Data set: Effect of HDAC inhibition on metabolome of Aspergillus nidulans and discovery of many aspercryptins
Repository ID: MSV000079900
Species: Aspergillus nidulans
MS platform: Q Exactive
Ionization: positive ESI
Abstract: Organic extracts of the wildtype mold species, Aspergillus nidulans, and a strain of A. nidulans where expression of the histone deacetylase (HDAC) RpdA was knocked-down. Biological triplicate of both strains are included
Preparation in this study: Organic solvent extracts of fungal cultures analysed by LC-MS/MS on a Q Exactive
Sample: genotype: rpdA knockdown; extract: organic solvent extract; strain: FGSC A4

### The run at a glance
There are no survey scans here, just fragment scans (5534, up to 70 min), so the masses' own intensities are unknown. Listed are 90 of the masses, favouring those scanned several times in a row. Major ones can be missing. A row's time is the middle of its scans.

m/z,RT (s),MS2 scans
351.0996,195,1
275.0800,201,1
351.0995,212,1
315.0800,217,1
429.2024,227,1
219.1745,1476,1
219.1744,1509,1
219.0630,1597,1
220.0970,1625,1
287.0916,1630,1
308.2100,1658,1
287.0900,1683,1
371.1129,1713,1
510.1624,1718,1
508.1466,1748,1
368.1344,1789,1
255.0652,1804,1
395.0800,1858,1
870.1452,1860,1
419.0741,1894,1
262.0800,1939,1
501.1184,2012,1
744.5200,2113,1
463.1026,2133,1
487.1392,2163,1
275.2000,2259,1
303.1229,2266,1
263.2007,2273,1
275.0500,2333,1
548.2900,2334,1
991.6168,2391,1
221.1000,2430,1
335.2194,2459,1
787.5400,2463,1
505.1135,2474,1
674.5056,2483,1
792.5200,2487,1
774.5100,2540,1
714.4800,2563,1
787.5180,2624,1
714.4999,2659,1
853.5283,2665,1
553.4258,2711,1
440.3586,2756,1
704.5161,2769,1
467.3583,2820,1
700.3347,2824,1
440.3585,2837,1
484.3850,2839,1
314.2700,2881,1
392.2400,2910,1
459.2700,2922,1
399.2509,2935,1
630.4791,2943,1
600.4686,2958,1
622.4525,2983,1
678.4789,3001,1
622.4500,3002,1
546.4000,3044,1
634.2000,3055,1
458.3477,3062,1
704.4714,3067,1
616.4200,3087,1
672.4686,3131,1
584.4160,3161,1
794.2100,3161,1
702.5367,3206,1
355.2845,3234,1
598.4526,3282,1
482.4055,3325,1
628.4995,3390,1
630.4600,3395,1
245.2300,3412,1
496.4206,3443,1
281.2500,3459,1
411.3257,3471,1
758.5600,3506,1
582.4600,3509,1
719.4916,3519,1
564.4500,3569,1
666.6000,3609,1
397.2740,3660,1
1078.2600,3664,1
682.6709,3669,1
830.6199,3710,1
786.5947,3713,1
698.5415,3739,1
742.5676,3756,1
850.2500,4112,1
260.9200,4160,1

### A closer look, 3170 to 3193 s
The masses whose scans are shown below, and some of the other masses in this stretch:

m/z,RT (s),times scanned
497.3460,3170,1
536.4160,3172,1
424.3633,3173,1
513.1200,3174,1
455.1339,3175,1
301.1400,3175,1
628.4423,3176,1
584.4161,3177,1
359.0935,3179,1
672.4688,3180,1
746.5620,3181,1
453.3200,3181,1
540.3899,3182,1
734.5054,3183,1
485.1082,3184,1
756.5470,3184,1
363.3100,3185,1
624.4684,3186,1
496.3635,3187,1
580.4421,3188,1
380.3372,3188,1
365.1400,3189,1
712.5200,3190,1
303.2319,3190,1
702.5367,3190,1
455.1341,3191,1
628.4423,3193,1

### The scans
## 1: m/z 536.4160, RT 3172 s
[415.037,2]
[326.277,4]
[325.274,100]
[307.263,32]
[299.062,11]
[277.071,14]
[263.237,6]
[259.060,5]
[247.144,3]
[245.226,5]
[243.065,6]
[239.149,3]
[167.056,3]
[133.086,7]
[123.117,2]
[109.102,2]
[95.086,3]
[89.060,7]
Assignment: C28H58NO8+; most likely C28H54O8 as [M+NH4]+. No structure assigned. Some main peaks are unassigned, so the spectrum may be mixed.

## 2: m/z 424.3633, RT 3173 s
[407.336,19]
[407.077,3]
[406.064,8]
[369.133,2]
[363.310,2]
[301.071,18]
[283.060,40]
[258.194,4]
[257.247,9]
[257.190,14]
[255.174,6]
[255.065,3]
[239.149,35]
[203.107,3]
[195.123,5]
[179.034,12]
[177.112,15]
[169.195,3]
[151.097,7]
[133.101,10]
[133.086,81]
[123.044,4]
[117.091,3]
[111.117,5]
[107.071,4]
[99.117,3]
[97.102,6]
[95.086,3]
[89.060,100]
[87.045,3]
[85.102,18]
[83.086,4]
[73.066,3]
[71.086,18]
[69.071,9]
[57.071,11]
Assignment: Likely Laureth-5, CCCCCCCCCCCCOCCOCCOCCOCCOCCO or a close isomer (C22H46O6, [M+NH4]+). (p = 0.78). Likely class: Organooxygen compounds.
Annotated peaks:
m/z 407.336 C22H47O6+ (loss of NH3)
m/z 239.149 C10H23O6+
m/z 195.123 C8H19O5+
m/z 151.097 C6H15O4+
m/z 133.101 C10H13+
m/z 111.117 C8H15+
m/z 107.071 C4H11O3+
m/z 97.102 C7H13+
m/z 85.102 C6H13+
m/z 83.086 C6H11+
m/z 71.086 C5H11+
m/z 69.071 C5H9+
m/z 57.071 C4H9+

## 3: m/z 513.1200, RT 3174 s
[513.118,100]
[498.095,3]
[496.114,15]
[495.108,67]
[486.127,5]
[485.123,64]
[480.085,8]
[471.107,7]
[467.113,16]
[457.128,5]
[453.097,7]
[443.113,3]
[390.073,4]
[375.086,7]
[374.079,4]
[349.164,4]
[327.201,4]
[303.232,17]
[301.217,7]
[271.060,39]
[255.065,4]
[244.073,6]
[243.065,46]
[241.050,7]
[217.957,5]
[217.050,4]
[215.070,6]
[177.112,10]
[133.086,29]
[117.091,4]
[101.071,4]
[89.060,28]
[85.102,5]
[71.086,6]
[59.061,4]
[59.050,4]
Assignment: Ion formula probably C29H21O9+. (p = 0.65).
Annotated peaks:
m/z 513.118 precursor
m/z 495.108 C29H19O8+ (loss of H2O)
m/z 485.123 C28H21O8+ (loss of CO)
m/z 480.085 C28H16O8+•
m/z 471.107 C27H19O8+ (loss of C2H2O)
m/z 467.113 C28H19O7+ (loss of CH2O2)
m/z 457.128 C27H21O7+ (loss of C2O2)
m/z 453.097 C27H17O7+ (loss of C2H4O2)
m/z 443.113 C26H19O7+ (loss of C3H2O2)
m/z 375.086 C22H15O6+
m/z 271.060 C15H11O5+
m/z 255.065 C15H11O4+
m/z 243.065 C14H11O4+
m/z 241.050 C14H9O4+
m/z 217.050 C12H9O4+
m/z 215.070 C13H11O3+
m/z 59.050 C3H7O+

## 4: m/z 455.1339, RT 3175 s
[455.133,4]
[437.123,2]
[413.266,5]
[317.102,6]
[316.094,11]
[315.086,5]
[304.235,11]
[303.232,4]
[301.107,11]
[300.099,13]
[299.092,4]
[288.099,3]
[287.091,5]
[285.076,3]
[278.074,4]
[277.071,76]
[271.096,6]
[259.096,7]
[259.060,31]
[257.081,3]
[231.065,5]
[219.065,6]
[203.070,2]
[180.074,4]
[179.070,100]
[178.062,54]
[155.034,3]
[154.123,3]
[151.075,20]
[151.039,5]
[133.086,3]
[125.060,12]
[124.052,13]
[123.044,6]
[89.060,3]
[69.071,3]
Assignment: Composition C24H23O9+; not identified further. (p = 0.95).
Annotated peaks:
m/z 455.133 precursor
m/z 317.102 C17H17O6+
m/z 316.094 C17H16O6+•
m/z 315.086 C17H15O6+
m/z 301.107 C17H17O5+
m/z 300.099 C17H16O5+•
m/z 299.092 C17H15O5+
m/z 287.091 C16H15O5+
m/z 277.071 C14H13O6+
m/z 271.096 C16H15O4+
m/z 259.096 C15H15O4+
m/z 259.060 C14H11O5+
m/z 231.065 C13H11O4+
m/z 219.065 C12H11O4+
m/z 179.070 C10H11O3+
m/z 178.062 C10H10O3+•
m/z 151.075 C9H11O2+
m/z 151.039 C8H7O3+
m/z 125.060 C7H9O2+
m/z 124.052 C7H8O2+•
m/z 123.044 C7H7O2+

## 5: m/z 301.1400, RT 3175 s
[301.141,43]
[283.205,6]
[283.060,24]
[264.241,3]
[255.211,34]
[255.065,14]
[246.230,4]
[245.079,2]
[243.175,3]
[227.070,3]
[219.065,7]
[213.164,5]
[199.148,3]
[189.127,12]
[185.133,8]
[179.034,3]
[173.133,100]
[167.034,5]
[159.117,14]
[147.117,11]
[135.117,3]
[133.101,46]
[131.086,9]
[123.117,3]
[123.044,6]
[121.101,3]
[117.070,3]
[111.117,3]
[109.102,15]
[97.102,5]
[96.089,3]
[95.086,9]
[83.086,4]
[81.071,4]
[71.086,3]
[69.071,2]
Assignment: Ion formula probably C13H21N2O6+. The call may need more than this one scan. Some main peaks are unassigned, so the spectrum may be mixed.

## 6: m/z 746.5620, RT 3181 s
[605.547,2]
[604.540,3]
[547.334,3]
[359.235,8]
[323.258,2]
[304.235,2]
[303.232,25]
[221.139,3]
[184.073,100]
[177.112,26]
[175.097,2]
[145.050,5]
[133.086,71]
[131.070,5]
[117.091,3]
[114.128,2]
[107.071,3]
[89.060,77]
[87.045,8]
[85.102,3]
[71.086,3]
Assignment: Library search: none. No formula scored well. Low-mass fragments fit 89.060 C4H9O2+, 87.045 C4H7O2+. Commonly read as 89.060 (polyethylene glycol unit), though other structures fit.

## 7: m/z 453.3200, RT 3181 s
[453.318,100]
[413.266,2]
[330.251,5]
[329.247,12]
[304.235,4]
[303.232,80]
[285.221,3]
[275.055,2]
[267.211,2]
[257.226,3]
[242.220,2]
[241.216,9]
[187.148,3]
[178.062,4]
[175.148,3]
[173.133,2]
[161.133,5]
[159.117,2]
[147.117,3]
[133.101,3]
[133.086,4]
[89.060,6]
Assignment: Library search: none. No formula scored well. Low-mass fragments fit 161.133 C12H17+, 89.060 C4H9O2+.

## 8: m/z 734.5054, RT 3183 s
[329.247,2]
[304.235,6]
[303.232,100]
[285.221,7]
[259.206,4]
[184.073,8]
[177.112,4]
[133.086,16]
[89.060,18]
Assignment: Ion formula probably C36H73NNaO12+. This ion alone may not settle the call. (p = 0.67).
Annotated peaks:
m/z 177.112 C8H17O4+
m/z 133.086 C6H13O3+
m/z 89.060 C4H9O2+

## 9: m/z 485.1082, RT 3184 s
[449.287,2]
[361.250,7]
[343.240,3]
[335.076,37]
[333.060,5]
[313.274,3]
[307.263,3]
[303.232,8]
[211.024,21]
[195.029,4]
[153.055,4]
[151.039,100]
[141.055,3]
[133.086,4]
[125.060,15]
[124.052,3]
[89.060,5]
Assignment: Composition C24H21O11+; not identified further. (p = 0.98).
Annotated peaks:
m/z 335.076 C16H15O8+
m/z 333.060 C16H13O8+
m/z 211.024 C9H7O6+
m/z 151.039 C8H7O3+
m/z 125.060 C7H9O2+
m/z 89.060 C4H9O2+

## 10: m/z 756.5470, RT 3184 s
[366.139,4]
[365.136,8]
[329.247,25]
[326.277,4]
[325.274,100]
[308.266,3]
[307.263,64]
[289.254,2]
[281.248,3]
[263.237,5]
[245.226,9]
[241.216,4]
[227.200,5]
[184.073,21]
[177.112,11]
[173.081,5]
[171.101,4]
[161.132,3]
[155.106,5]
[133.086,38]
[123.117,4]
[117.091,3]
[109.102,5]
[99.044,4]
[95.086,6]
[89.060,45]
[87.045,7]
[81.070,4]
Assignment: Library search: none. Tentative formulas, best first: C38H78NO13+, score 0.51. If C38H78NO13+: assigned product ions: 329.247 C22H33O2+, 325.274 C20H37O3+, 307.263 C20H35O2+, 263.237 C18H31O+, 245.226 C18H29+, 227.200 C14H27O2+, 177.112 C8H17O4+, 173.081 C8H13O4+, 155.106 C9H15O2+, 133.086 C6H13O3+, 109.102 C8H13+, 95.086 C7H11+, 89.060 C4H9O2+, 87.045 C4H7O2+.

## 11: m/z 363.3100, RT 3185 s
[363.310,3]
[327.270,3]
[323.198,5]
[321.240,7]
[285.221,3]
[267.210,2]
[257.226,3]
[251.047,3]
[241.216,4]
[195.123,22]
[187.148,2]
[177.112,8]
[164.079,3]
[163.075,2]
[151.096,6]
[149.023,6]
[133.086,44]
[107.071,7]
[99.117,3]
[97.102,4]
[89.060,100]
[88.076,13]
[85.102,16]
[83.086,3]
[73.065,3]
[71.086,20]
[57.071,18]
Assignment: Likely 3,6,9,12-Tetraoxatetracosan-1-ol, CCCCCCCCCCCCOCCOCCOCCOCCO or a close isomer (C20H42O5, [M+H]+). (p = 0.86).
Annotated peaks:
m/z 363.310 precursor
m/z 195.123 C8H19O5+
m/z 151.096 C6H15O4+
m/z 107.071 C4H11O3+
m/z 97.102 C7H13+
m/z 85.102 C6H13+
m/z 71.086 C5H11+
m/z 57.071 C4H9+

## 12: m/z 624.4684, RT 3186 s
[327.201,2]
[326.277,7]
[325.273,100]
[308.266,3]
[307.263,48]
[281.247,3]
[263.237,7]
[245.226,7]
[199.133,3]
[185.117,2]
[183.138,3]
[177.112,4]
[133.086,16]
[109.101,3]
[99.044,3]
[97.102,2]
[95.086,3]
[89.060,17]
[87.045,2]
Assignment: C32H66NO10+; most likely C32H62O10 as [M+NH4]+. No structure assigned. (p = 0.93).
Annotated peaks:
m/z 325.273 C20H37O3+
m/z 307.263 C20H35O2+
m/z 263.237 C18H31O+
m/z 245.226 C18H29+
m/z 133.086 C6H13O3+
m/z 89.060 C4H9O2+

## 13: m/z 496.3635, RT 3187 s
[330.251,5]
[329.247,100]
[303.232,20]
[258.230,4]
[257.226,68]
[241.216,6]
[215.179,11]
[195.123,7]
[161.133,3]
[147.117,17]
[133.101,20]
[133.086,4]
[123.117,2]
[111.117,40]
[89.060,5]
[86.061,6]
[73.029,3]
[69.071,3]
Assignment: C28H50NO6+; most likely C28H46O6 as [M+NH4]+. No structure assigned. (p = 0.91). Likely class: Prenol lipids.
Annotated peaks:
m/z 303.232 C20H31O2+
m/z 257.226 C19H29+
m/z 241.216 C15H29O2+
m/z 215.179 C16H23+
m/z 195.123 C8H19O5+
m/z 147.117 C11H15+
m/z 133.101 C10H13+
m/z 111.117 C8H15+

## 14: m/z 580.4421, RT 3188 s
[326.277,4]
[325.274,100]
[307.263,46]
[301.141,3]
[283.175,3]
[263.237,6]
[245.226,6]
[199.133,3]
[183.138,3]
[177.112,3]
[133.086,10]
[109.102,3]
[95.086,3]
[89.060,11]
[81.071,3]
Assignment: C30H62NO9+; most likely C30H58O9 as [M+NH4]+. No structure assigned. Some main peaks are unassigned, so the spectrum may be mixed.

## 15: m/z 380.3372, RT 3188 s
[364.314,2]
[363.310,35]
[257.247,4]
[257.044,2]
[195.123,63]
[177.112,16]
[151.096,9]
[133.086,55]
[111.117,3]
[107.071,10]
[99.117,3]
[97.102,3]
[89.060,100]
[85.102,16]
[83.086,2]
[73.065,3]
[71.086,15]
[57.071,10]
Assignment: Comes out with scan 11, and the two masses fit one molecule, C20H42O5, as [M+H]+ there and [M+NH4]+ here. Likely 3,6,9,12-Tetraoxatetracosan-1-ol, CCCCCCCCCCCCOCCOCCOCCOCCO or a close isomer (C20H42O5, [M+NH4]+). (p = 0.82). Likely class: Organooxygen compounds.
Annotated peaks:
m/z 363.310 C20H43O5+ (loss of NH3)
m/z 195.123 C8H19O5+
m/z 151.096 C6H15O4+
m/z 107.071 C4H11O3+
m/z 85.102 C6H13+
m/z 71.086 C5H11+
m/z 57.071 C4H9+

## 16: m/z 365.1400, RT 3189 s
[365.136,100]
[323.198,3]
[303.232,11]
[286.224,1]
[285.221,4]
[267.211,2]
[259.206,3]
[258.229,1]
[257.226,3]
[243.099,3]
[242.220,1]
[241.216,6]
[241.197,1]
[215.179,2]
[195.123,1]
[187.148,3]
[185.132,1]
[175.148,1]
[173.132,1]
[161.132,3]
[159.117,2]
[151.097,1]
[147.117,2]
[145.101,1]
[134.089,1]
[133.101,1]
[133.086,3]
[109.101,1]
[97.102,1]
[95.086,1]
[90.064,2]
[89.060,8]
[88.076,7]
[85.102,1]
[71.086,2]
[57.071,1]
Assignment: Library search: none. No formula scored well. Low-mass fragments fit 173.132 C13H17+, 161.132 C12H17+, 159.117 C12H15+, 147.117 C11H15+, 145.101 C11H13+, 133.101 C10H13+, 109.101 C8H13+, 97.102 C7H13+, 95.086 C7H11+, 89.060 C4H9O2+, 88.076 C4H10NO+, 85.102 C6H13+, 71.086 C5H11+, 57.071 C4H9+. Commonly read as 89.060 (polyethylene glycol unit), though other structures fit.

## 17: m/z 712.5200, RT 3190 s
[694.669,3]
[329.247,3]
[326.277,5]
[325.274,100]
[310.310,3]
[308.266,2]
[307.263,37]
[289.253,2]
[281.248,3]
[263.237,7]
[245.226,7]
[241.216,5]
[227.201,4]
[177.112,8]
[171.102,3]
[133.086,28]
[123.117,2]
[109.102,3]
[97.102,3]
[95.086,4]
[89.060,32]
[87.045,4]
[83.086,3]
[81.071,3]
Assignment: C36H74NO12+; most likely C36H70O12 as [M+NH4]+. No structure assigned. (p = 0.77).
Annotated peaks:
m/z 325.274 C20H37O3+
m/z 307.263 C20H35O2+
m/z 263.237 C18H31O+
m/z 245.226 C18H29+
m/z 241.216 C15H29O2+
m/z 227.201 C14H27O2+
m/z 177.112 C8H17O4+
m/z 133.086 C6H13O3+
m/z 89.060 C4H9O2+

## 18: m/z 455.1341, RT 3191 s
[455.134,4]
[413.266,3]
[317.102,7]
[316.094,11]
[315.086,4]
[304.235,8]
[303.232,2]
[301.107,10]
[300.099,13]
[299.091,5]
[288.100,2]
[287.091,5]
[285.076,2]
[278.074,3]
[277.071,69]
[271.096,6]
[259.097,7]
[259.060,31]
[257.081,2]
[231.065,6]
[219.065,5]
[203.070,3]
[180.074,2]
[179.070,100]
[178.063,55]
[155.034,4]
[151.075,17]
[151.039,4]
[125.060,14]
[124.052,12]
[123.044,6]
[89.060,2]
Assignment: Composition C24H23O9+; not identified further. (p = 0.95).
Annotated peaks:
m/z 455.134 precursor
m/z 317.102 C17H17O6+
m/z 316.094 C17H16O6+•
m/z 301.107 C17H17O5+
m/z 300.099 C17H16O5+•
m/z 299.091 C17H15O5+
m/z 287.091 C16H15O5+
m/z 277.071 C14H13O6+
m/z 271.096 C16H15O4+
m/z 259.097 C15H15O4+
m/z 259.060 C14H11O5+
m/z 231.065 C13H11O4+
m/z 219.065 C12H11O4+
m/z 179.070 C10H11O3+
m/z 178.063 C10H10O3+•
m/z 151.075 C9H11O2+
m/z 151.039 C8H7O3+
m/z 125.060 C7H9O2+
m/z 124.052 C7H8O2+•
m/z 123.044 C7H7O2+

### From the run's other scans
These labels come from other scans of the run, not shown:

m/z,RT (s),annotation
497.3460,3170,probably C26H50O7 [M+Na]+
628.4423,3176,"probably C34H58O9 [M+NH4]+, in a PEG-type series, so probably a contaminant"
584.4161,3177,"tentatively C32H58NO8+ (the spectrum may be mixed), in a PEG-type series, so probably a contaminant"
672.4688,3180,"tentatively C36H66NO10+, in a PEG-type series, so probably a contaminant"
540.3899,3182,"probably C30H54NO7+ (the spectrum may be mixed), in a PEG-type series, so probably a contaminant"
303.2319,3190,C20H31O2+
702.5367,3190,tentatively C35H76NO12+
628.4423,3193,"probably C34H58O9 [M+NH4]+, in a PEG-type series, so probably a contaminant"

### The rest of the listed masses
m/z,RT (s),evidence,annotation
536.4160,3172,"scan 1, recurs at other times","probably C28H54O8 [M+NH4]+ (the spectrum may be mixed) (perhaps background, or a peak's tail)"
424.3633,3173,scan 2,"likely Laureth-5 or an isomer, C22H46O6 [M+NH4]+, usually a lab contaminant"
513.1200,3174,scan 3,tentatively C29H21O9+
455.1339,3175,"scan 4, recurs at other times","C24H23O9+ (perhaps background, or a peak's tail)"
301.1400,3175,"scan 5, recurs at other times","tentatively C13H21N2O6+ (the spectrum may be mixed) (perhaps background, or a peak's tail)"
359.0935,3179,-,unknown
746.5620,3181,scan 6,unknown
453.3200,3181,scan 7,unknown
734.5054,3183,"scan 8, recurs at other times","tentatively C36H73NNaO12+ (perhaps background, or a peak's tail)"
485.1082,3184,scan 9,C24H21O11+
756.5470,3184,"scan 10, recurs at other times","unknown (perhaps background, or a peak's tail)"
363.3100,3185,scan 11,"likely 3,6,9,12-Tetraoxatetracosan-1-ol or an isomer, C20H42O5 [M+H]+, usually a lab contaminant"
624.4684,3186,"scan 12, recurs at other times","probably C32H62O10 [M+NH4]+ (perhaps background, or a peak's tail)"
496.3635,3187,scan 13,"probably C28H46O6 [M+NH4]+, in a PEG-type series, so probably a contaminant"
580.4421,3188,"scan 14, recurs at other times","probably C30H58O9 [M+NH4]+ (the spectrum may be mixed) (perhaps background, or a peak's tail)"
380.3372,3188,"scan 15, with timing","probably [M+NH4]+ of the molecule that gives 363.3100 (likely 3,6,9,12-Tetraoxatetracosan-1-ol or an isomer), usually a lab contaminant"
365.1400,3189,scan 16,unknown
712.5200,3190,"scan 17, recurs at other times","probably C36H70O12 [M+NH4]+ (perhaps background, or a peak's tail)"
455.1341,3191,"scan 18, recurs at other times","C24H23O9+ (perhaps background, or a peak's tail)"

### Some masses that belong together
- At 3185 s, 2 masses probably come from one molecule, likely 3,6,9,12-Tetraoxatetracosan-1-ol or an isomer (C20H42O5), usually a lab contaminant: 363.3100 [M+H]+ and 380.3372 [M+NH4]+.